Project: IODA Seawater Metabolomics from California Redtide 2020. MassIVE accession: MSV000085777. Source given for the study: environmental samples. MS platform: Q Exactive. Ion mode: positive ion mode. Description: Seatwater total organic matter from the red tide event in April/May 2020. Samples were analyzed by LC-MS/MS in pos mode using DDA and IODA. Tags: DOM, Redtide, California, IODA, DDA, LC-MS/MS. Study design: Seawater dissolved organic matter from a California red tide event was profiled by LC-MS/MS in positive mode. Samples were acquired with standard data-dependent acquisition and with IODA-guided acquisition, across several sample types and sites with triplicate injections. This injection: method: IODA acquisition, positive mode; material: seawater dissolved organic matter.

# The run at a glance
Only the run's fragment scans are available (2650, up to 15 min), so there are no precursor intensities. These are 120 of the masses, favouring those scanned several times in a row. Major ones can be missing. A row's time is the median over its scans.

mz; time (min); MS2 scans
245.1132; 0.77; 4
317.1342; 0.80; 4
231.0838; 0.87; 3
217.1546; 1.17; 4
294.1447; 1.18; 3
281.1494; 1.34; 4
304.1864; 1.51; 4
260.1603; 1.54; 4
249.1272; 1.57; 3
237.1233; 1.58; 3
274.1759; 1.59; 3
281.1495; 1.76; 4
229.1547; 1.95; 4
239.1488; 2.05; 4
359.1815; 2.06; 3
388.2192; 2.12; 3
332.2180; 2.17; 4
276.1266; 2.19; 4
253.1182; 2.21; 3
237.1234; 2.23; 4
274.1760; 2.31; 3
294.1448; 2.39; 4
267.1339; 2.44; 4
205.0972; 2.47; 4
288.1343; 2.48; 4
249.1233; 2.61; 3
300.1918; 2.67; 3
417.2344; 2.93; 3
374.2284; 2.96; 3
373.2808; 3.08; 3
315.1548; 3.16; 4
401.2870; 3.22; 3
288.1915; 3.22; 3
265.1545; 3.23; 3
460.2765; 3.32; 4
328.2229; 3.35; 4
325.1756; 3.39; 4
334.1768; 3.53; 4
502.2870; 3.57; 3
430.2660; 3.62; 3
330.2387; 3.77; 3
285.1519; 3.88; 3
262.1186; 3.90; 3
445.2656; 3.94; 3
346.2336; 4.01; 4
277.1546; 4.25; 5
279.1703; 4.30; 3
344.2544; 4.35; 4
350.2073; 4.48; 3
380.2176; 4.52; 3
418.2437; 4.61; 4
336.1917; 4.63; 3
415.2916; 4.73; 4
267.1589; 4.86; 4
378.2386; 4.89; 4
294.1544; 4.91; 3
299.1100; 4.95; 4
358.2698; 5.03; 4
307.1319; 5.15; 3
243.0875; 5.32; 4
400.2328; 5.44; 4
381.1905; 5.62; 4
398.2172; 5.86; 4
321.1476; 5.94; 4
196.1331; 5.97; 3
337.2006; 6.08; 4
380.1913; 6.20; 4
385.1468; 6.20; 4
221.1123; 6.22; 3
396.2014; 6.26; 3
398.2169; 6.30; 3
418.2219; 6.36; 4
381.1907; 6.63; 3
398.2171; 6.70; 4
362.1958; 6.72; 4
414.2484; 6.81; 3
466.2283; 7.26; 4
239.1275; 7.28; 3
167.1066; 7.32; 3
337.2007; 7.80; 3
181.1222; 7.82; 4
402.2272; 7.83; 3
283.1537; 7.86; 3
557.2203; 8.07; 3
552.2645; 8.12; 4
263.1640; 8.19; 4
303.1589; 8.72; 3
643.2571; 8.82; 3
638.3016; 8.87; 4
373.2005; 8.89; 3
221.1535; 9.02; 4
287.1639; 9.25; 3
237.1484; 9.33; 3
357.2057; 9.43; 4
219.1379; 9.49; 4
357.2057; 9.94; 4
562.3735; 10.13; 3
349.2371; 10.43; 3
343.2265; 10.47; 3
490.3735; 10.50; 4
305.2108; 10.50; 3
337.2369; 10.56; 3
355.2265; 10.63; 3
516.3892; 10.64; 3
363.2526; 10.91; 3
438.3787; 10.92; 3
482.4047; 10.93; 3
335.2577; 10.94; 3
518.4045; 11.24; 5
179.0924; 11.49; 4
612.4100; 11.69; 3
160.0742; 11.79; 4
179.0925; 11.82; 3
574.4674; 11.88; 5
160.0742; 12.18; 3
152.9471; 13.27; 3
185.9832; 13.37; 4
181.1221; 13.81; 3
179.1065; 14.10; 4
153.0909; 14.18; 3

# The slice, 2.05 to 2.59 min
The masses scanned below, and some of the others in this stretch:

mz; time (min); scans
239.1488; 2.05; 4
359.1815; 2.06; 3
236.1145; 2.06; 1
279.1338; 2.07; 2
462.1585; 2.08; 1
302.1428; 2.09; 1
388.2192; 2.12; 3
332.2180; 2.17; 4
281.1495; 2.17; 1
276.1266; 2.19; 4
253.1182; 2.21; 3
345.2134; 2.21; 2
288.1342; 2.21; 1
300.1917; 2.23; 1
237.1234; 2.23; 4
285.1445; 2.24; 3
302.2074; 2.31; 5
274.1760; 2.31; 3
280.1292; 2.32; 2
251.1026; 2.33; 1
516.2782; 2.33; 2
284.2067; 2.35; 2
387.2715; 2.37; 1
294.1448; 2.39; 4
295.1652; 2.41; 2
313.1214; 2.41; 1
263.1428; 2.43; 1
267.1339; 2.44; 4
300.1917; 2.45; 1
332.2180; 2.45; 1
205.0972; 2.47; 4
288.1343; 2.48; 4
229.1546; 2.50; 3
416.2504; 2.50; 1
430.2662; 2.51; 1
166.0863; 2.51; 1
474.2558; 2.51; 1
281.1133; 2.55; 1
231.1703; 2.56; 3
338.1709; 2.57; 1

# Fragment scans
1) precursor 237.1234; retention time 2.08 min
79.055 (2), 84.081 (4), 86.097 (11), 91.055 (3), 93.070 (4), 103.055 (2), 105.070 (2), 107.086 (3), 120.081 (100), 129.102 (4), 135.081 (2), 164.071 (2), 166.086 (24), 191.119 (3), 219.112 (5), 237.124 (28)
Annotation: Likely formula C12H16N2O3 ([M+H]+, ion C12H17N2O3+). Class: Carboxylic acids and derivatives.
Peak formulas, by exact mass: 84.081 C5H10N+ | 86.097 C5H12N+ | 93.070 C7H9+ | 120.081 C8H10N+ | 129.102 C6H13N2O+ | 166.086 C9H12NO2+ (C3H5NO lost) | 219.112 C12H15N2O2+ (H2O lost) | 237.124 C12H17N2O3+ precursor
Structure candidates for C12H16N2O3 [M+H]+, most likely first: 0.14 2-(ethylcarbamoylamino)-3-phenylpropanoic acid, CCNC(=O)NC(Cc1ccccc1)C(=O)O | 0.11 Ala-phe, CC(N)C(=O)NC(Cc1ccccc1)C(=O)O | 0.05 beta-Ala-Phe, NCCC(=O)NC(Cc1ccccc1)C(=O)O | 0.70 not listed

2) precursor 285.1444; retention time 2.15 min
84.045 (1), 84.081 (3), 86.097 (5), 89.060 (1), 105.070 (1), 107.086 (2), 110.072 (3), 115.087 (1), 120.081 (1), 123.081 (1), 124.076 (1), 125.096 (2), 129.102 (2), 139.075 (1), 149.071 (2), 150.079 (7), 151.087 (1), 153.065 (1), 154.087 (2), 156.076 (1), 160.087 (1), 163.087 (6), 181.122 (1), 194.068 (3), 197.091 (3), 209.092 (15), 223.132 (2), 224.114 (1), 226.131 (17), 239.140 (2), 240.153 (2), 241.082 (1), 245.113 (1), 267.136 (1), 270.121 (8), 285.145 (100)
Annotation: [M+H]+ of C13H20N2O5, probably Palythene, CC=CNC1=C(OC)C(=NCC(=O)O)CC(O)(CO)C1. Class: Carboxylic acids and derivatives.
Peak formulas, by exact mass: 84.045 C4H6NO+ | 84.081 C5H10N+ | 86.097 C5H12N+ | 89.060 C4H9O2+ | 105.070 C8H9+ | 107.086 C8H11+ | 115.087 C5H11N2O+ | 120.081 C8H10N+ | 124.076 C7H10NO+ | 125.096 C8H13O+ | 129.102 C6H13N2O+ | 139.075 C8H11O2+ | 149.071 C8H9N2O+ | 150.079 C8H10N2O+• | 151.087 C8H11N2O+ | 153.065 C7H9N2O2+ | 154.087 C8H12NO2+ | 163.087 C9H11N2O+ | 181.122 C11H17O2+ | 194.068 C9H10N2O3+• | 197.091 C9H13N2O3+ (C4H8O2 lost) | 209.092 C10H13N2O3+ (C3H8O2 lost) | 226.131 C11H18N2O3+• | 241.082 C10H13N2O5+ (C3H8 lost) | 245.113 C10H17N2O5+ (C3H4 lost) | 270.121 C12H18N2O5+• | 285.145 C13H21N2O5+ precursor
Structure candidates for C13H20N2O5 [M+H]+, most likely first: 0.71 Palythene, CC=CNC1=C(OC)C(=NCC(=O)O)CC(O)(CO)C1 | 0.29 not listed

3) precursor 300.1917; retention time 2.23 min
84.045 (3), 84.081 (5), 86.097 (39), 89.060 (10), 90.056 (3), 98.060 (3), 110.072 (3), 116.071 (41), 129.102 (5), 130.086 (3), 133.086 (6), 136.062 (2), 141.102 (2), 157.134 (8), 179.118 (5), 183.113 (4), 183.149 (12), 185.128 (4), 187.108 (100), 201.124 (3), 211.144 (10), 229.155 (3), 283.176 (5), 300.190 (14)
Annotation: Likely formula C14H25N3O4 ([M+H]+, ion C14H26N3O4+).
Peak formulas, by exact mass: 84.081 C5H10N+ | 86.097 C5H12N+ | 116.071 C5H10NO2+ | 129.102 C6H13N2O+ | 157.134 C8H17N2O+ | 179.118 C10H15N2O+ | 183.113 C9H15N2O2+ | 183.149 C10H19N2O+ | 185.128 C9H17N2O2+ | 187.108 C8H15N2O3+ | 211.144 C11H19N2O2+ (C3H7NO2 lost) | 300.190 C14H26N3O4+ precursor

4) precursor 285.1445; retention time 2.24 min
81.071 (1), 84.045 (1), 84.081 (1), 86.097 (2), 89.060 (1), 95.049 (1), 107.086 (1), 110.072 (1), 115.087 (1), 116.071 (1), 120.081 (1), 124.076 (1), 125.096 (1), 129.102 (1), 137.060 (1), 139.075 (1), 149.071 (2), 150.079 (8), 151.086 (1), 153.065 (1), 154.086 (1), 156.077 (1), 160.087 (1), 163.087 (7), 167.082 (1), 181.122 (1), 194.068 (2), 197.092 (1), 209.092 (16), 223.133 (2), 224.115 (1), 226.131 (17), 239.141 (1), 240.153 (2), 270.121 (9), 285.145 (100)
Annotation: [M+H]+ of C13H20N2O5, probably Palythene, CC=CNC1=C(OC)C(=NCC(=O)O)CC(O)(CO)C1. Class: Carboxylic acids and derivatives.
Peak formulas, by exact mass: 84.045 C4H6NO+ | 84.081 C5H10N+ | 86.097 C5H12N+ | 89.060 C4H9O2+ | 107.086 C8H11+ | 124.076 C7H10NO+ | 125.096 C8H13O+ | 129.102 C6H13N2O+ | 149.071 C8H9N2O+ | 150.079 C8H10N2O+• | 151.086 C8H11N2O+ | 153.065 C7H9N2O2+ | 154.086 C8H12NO2+ | 163.087 C9H11N2O+ | 181.122 C11H17O2+ | 194.068 C9H10N2O3+• | 197.092 C9H13N2O3+ (C4H8O2 lost) | 209.092 C10H13N2O3+ (C3H8O2 lost) | 226.131 C11H18N2O3+• | 270.121 C12H18N2O5+• | 285.145 C13H21N2O5+ precursor
Structure candidates for C13H20N2O5 [M+H]+, most likely first: 0.72 Palythene, CC=CNC1=C(OC)C(=NCC(=O)O)CC(O)(CO)C1 | 0.28 not listed

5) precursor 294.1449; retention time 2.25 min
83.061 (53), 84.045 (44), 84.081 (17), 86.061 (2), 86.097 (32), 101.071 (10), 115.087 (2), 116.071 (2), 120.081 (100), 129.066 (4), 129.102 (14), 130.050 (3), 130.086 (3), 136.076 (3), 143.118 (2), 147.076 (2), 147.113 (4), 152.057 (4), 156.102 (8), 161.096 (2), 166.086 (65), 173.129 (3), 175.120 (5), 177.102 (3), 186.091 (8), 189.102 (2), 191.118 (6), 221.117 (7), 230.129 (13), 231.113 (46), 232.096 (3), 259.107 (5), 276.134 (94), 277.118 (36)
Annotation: [M+H]+ of C14H19N3O4; a weak lead is Gln-Phe, NC(=O)CCC(N)C(=O)NC(Cc1ccccc1)C(=O)O or something close to it. Class: Carboxylic acids and derivatives.
Peak formulas, by exact mass: 83.061 C4H7N2+ | 84.045 C4H6NO+ | 84.081 C5H10N+ | 86.097 C5H12N+ | 101.071 C4H9N2O+ | 120.081 C8H10N+ | 129.066 C5H9N2O2+ | 129.102 C6H13N2O+ | 147.113 C6H15N2O2+ | 156.102 C8H14NO2+ | 166.086 C9H12NO2+ | 186.091 C12H12NO+ | 191.118 C11H15N2O+ | 221.117 C13H17O3+ (CH3N3O lost) | 230.129 C13H16N3O+ (CH2O2 + H2O lost) | 231.113 C13H15N2O2+ (CH5NO2 lost) | 259.107 C14H15N2O3+ (H2O + NH3 lost) | 276.134 C14H18N3O3+ (H2O lost) | 277.118 C14H17N2O4+ (NH3 lost)

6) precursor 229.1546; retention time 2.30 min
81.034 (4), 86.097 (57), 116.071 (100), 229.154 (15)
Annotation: [M+H]+ of C11H20N2O3; a weak lead is H-Ile-Pro-OH, CCC(C)C(N)C(=O)N1CCCC1C(=O)O or something close to it. Class: Carboxylic acids and derivatives.
Peak formulas, by exact mass: 86.097 C5H12N+ | 116.071 C5H10NO2+ | 229.154 C11H21N2O3+ precursor
Structure candidates for C11H20N2O3 [M+H]+, most likely first: 0.18 H-Ile-Pro-OH, CCC(C)C(N)C(=O)N1CCCC1C(=O)O | 0.14 Leucylproline, CC(C)CC(N)C(=O)N1CCCC1C(=O)O | 0.68 not listed

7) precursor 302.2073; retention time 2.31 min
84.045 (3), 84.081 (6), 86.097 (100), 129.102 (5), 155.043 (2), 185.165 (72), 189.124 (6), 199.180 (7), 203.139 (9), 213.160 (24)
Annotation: Likely formula C14H27N3O4 ([M+H]+, ion C14H28N3O4+).
Peak formulas, by exact mass: 84.081 C5H10N+ | 86.097 C5H12N+ | 129.102 C6H13N2O+ | 185.165 C10H21N2O+ | 189.124 C8H17N2O3+ | 199.180 C11H23N2O+ | 203.139 C9H19N2O3+ (C5H9NO lost) | 213.160 C11H21N2O2+ (C3H7NO2 lost)

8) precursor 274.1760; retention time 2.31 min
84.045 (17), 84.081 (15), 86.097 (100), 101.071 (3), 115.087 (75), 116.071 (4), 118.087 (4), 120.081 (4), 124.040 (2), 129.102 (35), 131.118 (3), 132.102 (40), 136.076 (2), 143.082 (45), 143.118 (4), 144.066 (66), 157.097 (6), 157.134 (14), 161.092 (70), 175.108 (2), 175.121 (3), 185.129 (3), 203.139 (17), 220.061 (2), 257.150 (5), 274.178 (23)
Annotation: Likely formula C12H23N3O4 ([M+H]+, ion C12H24N3O4+).
Peak formulas, by exact mass: 84.045 C4H6NO+ | 84.081 C5H10N+ | 86.097 C5H12N+ | 115.087 C5H11N2O+ | 116.071 C5H10NO2+ | 129.102 C6H13N2O+ | 132.102 C6H14NO2+ | 143.082 C6H11N2O2+ | 144.066 C6H10NO3+ | 157.097 C7H13N2O2+ | 157.134 C8H17N2O+ | 161.092 C6H13N2O3+ | 203.139 C9H19N2O3+ (C3H5NO lost) | 257.150 C12H21N2O4+ (NH3 lost) | 274.178 C12H24N3O4+ precursor

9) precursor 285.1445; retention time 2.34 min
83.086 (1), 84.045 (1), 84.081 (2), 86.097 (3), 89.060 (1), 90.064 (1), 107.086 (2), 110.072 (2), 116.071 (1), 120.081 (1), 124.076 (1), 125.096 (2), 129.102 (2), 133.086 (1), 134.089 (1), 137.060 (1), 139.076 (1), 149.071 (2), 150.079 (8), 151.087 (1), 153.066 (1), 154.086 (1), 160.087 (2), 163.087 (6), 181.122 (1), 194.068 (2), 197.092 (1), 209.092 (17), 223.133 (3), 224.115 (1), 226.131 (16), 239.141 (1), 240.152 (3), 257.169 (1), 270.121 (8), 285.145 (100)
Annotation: [M+H]+ of C13H20N2O5, probably Palythene, CC=CNC1=C(OC)C(=NCC(=O)O)CC(O)(CO)C1.
Peak formulas, by exact mass: 84.081 C5H10N+ | 86.097 C5H12N+ | 89.060 C4H9O2+ | 107.086 C8H11+ | 120.081 C8H10N+ | 124.076 C7H10NO+ | 125.096 C8H13O+ | 129.102 C6H13N2O+ | 139.076 C8H11O2+ | 149.071 C8H9N2O+ | 150.079 C8H10N2O+• | 151.087 C8H11N2O+ | 153.066 C7H9N2O2+ | 154.086 C8H12NO2+ | 163.087 C9H11N2O+ | 181.122 C11H17O2+ | 194.068 C9H10N2O3+• | 197.092 C9H13N2O3+ (C4H8O2 lost) | 209.092 C10H13N2O3+ (C3H8O2 lost) | 226.131 C11H18N2O3+• | 270.121 C12H18N2O5+• | 285.145 C13H21N2O5+ precursor
Structure candidates for C13H20N2O5 [M+H]+, most likely first: 0.71 Palythene, CC=CNC1=C(OC)C(=NCC(=O)O)CC(O)(CO)C1 | 0.29 not listed

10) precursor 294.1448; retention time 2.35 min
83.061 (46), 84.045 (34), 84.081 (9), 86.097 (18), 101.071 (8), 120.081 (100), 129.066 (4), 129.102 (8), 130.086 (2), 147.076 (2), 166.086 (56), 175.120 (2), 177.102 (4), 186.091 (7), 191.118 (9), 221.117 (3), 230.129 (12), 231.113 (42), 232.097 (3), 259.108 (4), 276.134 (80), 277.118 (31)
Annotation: [M+H]+ of C14H19N3O4; a weak lead is Gln-Phe, NC(=O)CCC(N)C(=O)NC(Cc1ccccc1)C(=O)O or something close to it.
Peak formulas, by exact mass: 83.061 C4H7N2+ | 84.045 C4H6NO+ | 84.081 C5H10N+ | 86.097 C5H12N+ | 101.071 C4H9N2O+ | 120.081 C8H10N+ | 129.102 C6H13N2O+ | 166.086 C9H12NO2+ | 186.091 C12H12NO+ | 191.118 C11H15N2O+ | 230.129 C13H16N3O+ (CH2O2 + H2O lost) | 231.113 C13H15N2O2+ (CH5NO2 lost) | 276.134 C14H18N3O3+ (H2O lost) | 277.118 C14H17N2O4+ (NH3 lost)

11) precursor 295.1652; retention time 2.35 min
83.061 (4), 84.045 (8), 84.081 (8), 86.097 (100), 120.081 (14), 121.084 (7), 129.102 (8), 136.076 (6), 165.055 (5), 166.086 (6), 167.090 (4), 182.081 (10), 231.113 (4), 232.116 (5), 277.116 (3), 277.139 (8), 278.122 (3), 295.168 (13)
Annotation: [M+H]+ of C15H22N2O4; a weak lead is H-Leu-Tyr-OH, CC(C)CC(N)C(=O)NC(Cc1ccc(O)cc1)C(=O)O or something close to it. Class: Carboxylic acids and derivatives.
Peak formulas, by exact mass: 83.061 C4H7N2+ | 84.045 C4H6NO+ | 84.081 C5H10N+ | 86.097 C5H12N+ | 120.081 C8H10N+ | 129.102 C6H13N2O+ | 136.076 C8H10NO+ | 165.055 C9H9O3+ | 166.086 C9H12NO2+ | 182.081 C9H12NO3+ | 295.168 C15H23N2O4+ precursor

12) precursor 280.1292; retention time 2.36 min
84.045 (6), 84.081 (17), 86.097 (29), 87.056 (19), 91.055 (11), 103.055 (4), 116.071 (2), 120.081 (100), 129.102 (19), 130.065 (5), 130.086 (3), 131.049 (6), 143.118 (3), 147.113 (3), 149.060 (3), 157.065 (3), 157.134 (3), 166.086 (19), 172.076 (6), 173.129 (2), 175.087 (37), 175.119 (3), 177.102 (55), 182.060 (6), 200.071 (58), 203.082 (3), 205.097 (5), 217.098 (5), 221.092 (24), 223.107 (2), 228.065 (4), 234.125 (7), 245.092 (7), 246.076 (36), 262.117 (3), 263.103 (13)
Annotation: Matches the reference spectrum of asparaginyl-phenylalanine. Formula C13H17N3O4, ion [M+H]+, structure NC(=O)CC(N)C(=O)NC(Cc1ccccc1)C(=O)O. (Organic acids and derivatives / Carboxylic acids and derivatives).
Peak formulas, by exact mass: 84.081 C5H10N+ | 86.097 C5H12N+ | 87.056 C3H7N2O+ | 91.055 C7H7+ benzyl/tropylium | 103.055 C8H7+ | 120.081 C8H10N+ phenylalanine immonium | 130.065 C9H8N+ | 130.086 C6H12NO2+ | 131.049 C9H7O+ | 149.060 C9H9O2+ (piece *C(Cc1ccccc1)C(=O)O) | 157.065 C11H9O+ | 166.086 C9H12NO2+ (piece *NC(Cc1ccccc1)C(=O)O) | 172.076 C11H10NO+ | 175.087 C10H11N2O+ | 177.102 C10H13N2O+ | 182.060 C12H8NO+ | 200.071 C12H10NO2+ | 203.082 C11H11N2O2+ (C2H7NO2 lost) | 217.098 C12H13N2O2+ (CH5NO2 lost) | 221.092 C11H13N2O3+ (piece *C(N)C(=O)NC(Cc1ccccc1)C(=O)O) | 245.092 C13H13N2O3+ (H2O + NH3 lost) | 263.103 C13H15N2O4+ (NH3 lost)

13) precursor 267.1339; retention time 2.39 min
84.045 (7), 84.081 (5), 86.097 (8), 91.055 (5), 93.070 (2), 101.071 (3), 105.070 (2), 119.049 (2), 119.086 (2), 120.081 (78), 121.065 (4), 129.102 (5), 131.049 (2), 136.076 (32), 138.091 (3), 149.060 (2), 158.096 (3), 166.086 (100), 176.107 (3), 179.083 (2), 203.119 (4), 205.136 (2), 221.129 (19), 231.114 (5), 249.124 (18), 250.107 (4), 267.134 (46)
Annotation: Likely H-Thr-Phe-OH, CC(O)C(N)C(=O)NC(Cc1ccccc1)C(=O)O or a close isomer (C13H18N2O4, [M+H]+). Class: Carboxylic acids and derivatives.
Peak formulas, by exact mass: 84.045 C4H6NO+ | 84.081 C5H10N+ | 86.097 C5H12N+ | 91.055 C7H7+ | 120.081 C8H10N+ | 121.065 C8H9O+ | 129.102 C6H13N2O+ | 136.076 C8H10NO+ | 166.086 C9H12NO2+ | 221.129 C12H17N2O2+ (CH2O2 lost) | 231.114 C13H15N2O2+ (2 H2O lost) | 249.124 C13H17N2O3+ (H2O lost) | 267.134 C13H19N2O4+ precursor

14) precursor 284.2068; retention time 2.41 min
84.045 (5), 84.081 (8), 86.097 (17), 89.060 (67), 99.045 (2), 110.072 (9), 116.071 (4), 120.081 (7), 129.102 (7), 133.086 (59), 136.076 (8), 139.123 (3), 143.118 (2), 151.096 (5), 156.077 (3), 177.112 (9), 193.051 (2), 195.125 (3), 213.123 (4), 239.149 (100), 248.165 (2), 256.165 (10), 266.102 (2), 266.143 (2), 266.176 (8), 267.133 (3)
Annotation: Likely formula C12H26O6 ([M+NH4]+, ion C12H30NO6+). Class: Organooxygen compounds.
Peak formulas, by exact mass: 89.060 C4H9O2+ | 151.096 C6H15O4+ | 239.149 C10H23O6+ (C2H7N lost)

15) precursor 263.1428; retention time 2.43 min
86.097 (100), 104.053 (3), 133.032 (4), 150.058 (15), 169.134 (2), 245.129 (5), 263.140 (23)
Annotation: Likely Leu-met, CSCCC(NC(=O)C(N)CC(C)C)C(=O)O or a close isomer (C11H22N2O3S, [M+H]+). Class: Carboxylic acids and derivatives.
Peak formulas, by exact mass: 86.097 C5H12N+ | 150.058 C5H12NO2S+ | 263.140 C11H23N2O3S+ precursor
Structure candidates for C11H22N2O3S [M+H]+, most likely first: 0.25 Leu-met, CSCCC(NC(=O)C(N)CC(C)C)C(=O)O | 0.07 H-Ile-Met-OH, CCC(C)C(N)C(=O)NC(CCSC)C(=O)O | 0.68 not listed

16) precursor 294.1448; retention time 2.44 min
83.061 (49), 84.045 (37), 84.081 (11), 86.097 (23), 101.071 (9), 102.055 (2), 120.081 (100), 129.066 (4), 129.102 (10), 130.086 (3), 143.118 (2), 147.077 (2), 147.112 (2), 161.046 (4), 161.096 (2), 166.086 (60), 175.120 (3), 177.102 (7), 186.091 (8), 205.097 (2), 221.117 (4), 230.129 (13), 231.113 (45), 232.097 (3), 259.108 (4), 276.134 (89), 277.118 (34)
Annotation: [M+H]+ of C14H19N3O4; a weak lead is Gln-Phe, NC(=O)CCC(N)C(=O)NC(Cc1ccccc1)C(=O)O or something close to it.
Peak formulas, by exact mass: 83.061 C4H7N2+ | 84.045 C4H6NO+ | 84.081 C5H10N+ | 86.097 C5H12N+ | 101.071 C4H9N2O+ | 120.081 C8H10N+ | 129.102 C6H13N2O+ | 166.086 C9H12NO2+ | 177.102 C10H13N2O+ | 186.091 C12H12NO+ | 230.129 C13H16N3O+ (CH2O2 + H2O lost) | 231.113 C13H15N2O2+ (CH5NO2 lost) | 259.108 C14H15N2O3+ (H2O + NH3 lost) | 276.134 C14H18N3O3+ (H2O lost) | 277.118 C14H17N2O4+ (NH3 lost)

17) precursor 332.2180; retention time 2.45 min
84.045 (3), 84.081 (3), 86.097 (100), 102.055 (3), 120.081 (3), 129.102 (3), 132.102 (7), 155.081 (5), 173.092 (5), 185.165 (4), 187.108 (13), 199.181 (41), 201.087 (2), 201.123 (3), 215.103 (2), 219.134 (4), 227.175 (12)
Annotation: Likely formula C15H29N3O5 ([M+H]+, ion C15H30N3O5+). Class: Polypeptides.
Peak formulas, by exact mass: 86.097 C5H12N+ | 132.102 C6H14NO2+ | 155.081 C7H11N2O2+ | 173.092 C7H13N2O3+ | 185.165 C10H21N2O+ | 187.108 C8H15N2O3+ | 199.181 C11H23N2O+ | 227.175 C12H23N2O2+
Structure candidates for C15H29N3O5 [M+H]+, most likely first: 0.09 Ile-Ile-Ser, CCC(C)C(N)C(=O)NC(C(=O)NC(CO)C(=O)O)C(C)CC | 0.08 Ile-Leu-Ser, CCC(C)C(N)C(=O)NC(CC(C)C)C(=O)NC(CO)C(=O)O | 0.07 Leu-Ile-Ser, CCC(C)C(NC(=O)C(N)CC(C)C)C(=O)NC(CO)C(=O)O | 0.05 Leu-Leu-Ser, CC(C)CC(N)C(=O)NC(CC(C)C)C(=O)NC(CO)C(=O)O | 0.71 not listed

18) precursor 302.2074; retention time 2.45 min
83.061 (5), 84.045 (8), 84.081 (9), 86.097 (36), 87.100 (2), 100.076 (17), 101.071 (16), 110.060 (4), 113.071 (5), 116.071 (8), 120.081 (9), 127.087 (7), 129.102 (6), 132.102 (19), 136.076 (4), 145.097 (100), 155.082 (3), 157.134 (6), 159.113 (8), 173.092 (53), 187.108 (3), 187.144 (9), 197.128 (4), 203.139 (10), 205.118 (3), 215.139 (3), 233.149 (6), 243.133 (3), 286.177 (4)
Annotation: Likely formula C14H27N3O4 ([M+H]+, ion C14H28N3O4+). A better scan would help confirm this.
Peak formulas, by exact mass: 83.061 C4H7N2+ | 84.045 C4H6NO+ | 84.081 C5H10N+ | 86.097 C5H12N+ | 100.076 C5H10NO+ | 101.071 C4H9N2O+ | 110.060 C6H8NO+ | 113.071 C5H9N2O+ | 116.071 C5H10NO2+ | 120.081 C8H10N+ | 127.087 C6H11N2O+ | 129.102 C6H13N2O+ | 132.102 C6H14NO2+ | 157.134 C8H17N2O+ | 159.113 C7H15N2O2+ | 173.092 C7H13N2O3+ | 187.144 C9H19N2O2+ | 203.139 C9H19N2O3+ (C5H9NO lost) | 233.149 C10H21N2O4+ (C4H7N lost) | 286.177 C13H24N3O4+ (CH4 lost)

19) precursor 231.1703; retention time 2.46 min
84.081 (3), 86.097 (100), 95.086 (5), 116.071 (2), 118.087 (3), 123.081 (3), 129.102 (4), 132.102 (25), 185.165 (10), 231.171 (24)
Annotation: Likely formula C11H22N2O3 ([M+H]+, ion C11H23N2O3+).
Peak formulas, by exact mass: 86.097 C5H12N+ | 95.086 C7H11+ | 129.102 C6H13N2O+ | 132.102 C6H14NO2+ (C5H9NO lost) | 185.165 C10H21N2O+ (CH2O2 lost) | 231.171 C11H23N2O3+ precursor
Structure candidates for C11H22N2O3 [M+H]+, most likely first: 0.25 Valylleucine, CC(C)CC(NC(=O)C(N)C(C)C)C(=O)O | 0.11 ValylIsoleucine, CCC(C)C(NC(=O)C(N)C(C)C)C(=O)O | 0.04 Leucylvaline, CC(C)CC(N)C(=O)NC(C(=O)O)C(C)C | 0.60 not listed

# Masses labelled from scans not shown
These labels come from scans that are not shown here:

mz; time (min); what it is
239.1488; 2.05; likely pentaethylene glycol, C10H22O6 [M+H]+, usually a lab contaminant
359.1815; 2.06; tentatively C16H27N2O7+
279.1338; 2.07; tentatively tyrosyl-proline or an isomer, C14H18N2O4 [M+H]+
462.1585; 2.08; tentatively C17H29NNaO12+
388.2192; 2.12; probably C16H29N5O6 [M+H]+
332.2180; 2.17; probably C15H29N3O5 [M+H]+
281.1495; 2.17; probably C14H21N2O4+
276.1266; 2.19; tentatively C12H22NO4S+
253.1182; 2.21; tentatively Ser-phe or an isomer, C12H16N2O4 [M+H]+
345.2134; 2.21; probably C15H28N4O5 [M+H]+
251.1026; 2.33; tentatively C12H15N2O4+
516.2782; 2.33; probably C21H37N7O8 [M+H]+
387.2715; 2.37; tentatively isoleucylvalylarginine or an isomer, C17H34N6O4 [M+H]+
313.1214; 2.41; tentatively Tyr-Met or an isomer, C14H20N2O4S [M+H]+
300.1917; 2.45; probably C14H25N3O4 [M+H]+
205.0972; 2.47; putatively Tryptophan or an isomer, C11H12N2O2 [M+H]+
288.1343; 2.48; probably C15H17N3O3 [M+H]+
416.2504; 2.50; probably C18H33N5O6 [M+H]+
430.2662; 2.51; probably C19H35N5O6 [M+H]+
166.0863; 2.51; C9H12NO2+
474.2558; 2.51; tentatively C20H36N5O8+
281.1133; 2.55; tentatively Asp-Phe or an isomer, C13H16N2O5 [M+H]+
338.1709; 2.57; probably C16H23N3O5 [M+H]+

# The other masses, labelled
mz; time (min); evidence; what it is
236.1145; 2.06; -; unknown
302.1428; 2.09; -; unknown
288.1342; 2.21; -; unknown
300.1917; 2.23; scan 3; probably C14H25N3O4 [M+H]+
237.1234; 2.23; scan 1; probably C12H16N2O3 [M+H]+
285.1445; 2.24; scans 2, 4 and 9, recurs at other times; likely Palythene, C13H20N2O5 [M+H]+ (perhaps background, or a peak's tail)
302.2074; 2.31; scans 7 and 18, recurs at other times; probably C14H27N3O4 [M+H]+ (perhaps background, or a peak's tail)
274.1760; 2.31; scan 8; probably C12H23N3O4 [M+H]+
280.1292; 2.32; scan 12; putatively asparaginyl-phenylalanine, C13H17N3O4 [M+H]+
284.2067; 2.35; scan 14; probably C12H26O6 [M+NH4]+
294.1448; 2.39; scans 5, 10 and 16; tentatively Gln-Phe or an isomer, C14H19N3O4 [M+H]+
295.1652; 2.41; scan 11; tentatively H-Leu-Tyr-OH or an isomer, C15H22N2O4 [M+H]+
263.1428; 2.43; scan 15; likely Leu-met or an isomer, C11H22N2O3S [M+H]+
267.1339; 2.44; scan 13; likely H-Thr-Phe-OH or an isomer, C13H18N2O4 [M+H]+
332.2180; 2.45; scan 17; probably C15H29N3O5 [M+H]+
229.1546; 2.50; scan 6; tentatively H-Ile-Pro-OH or an isomer, C11H20N2O3 [M+H]+
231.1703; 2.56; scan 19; probably C11H22N2O3 [M+H]+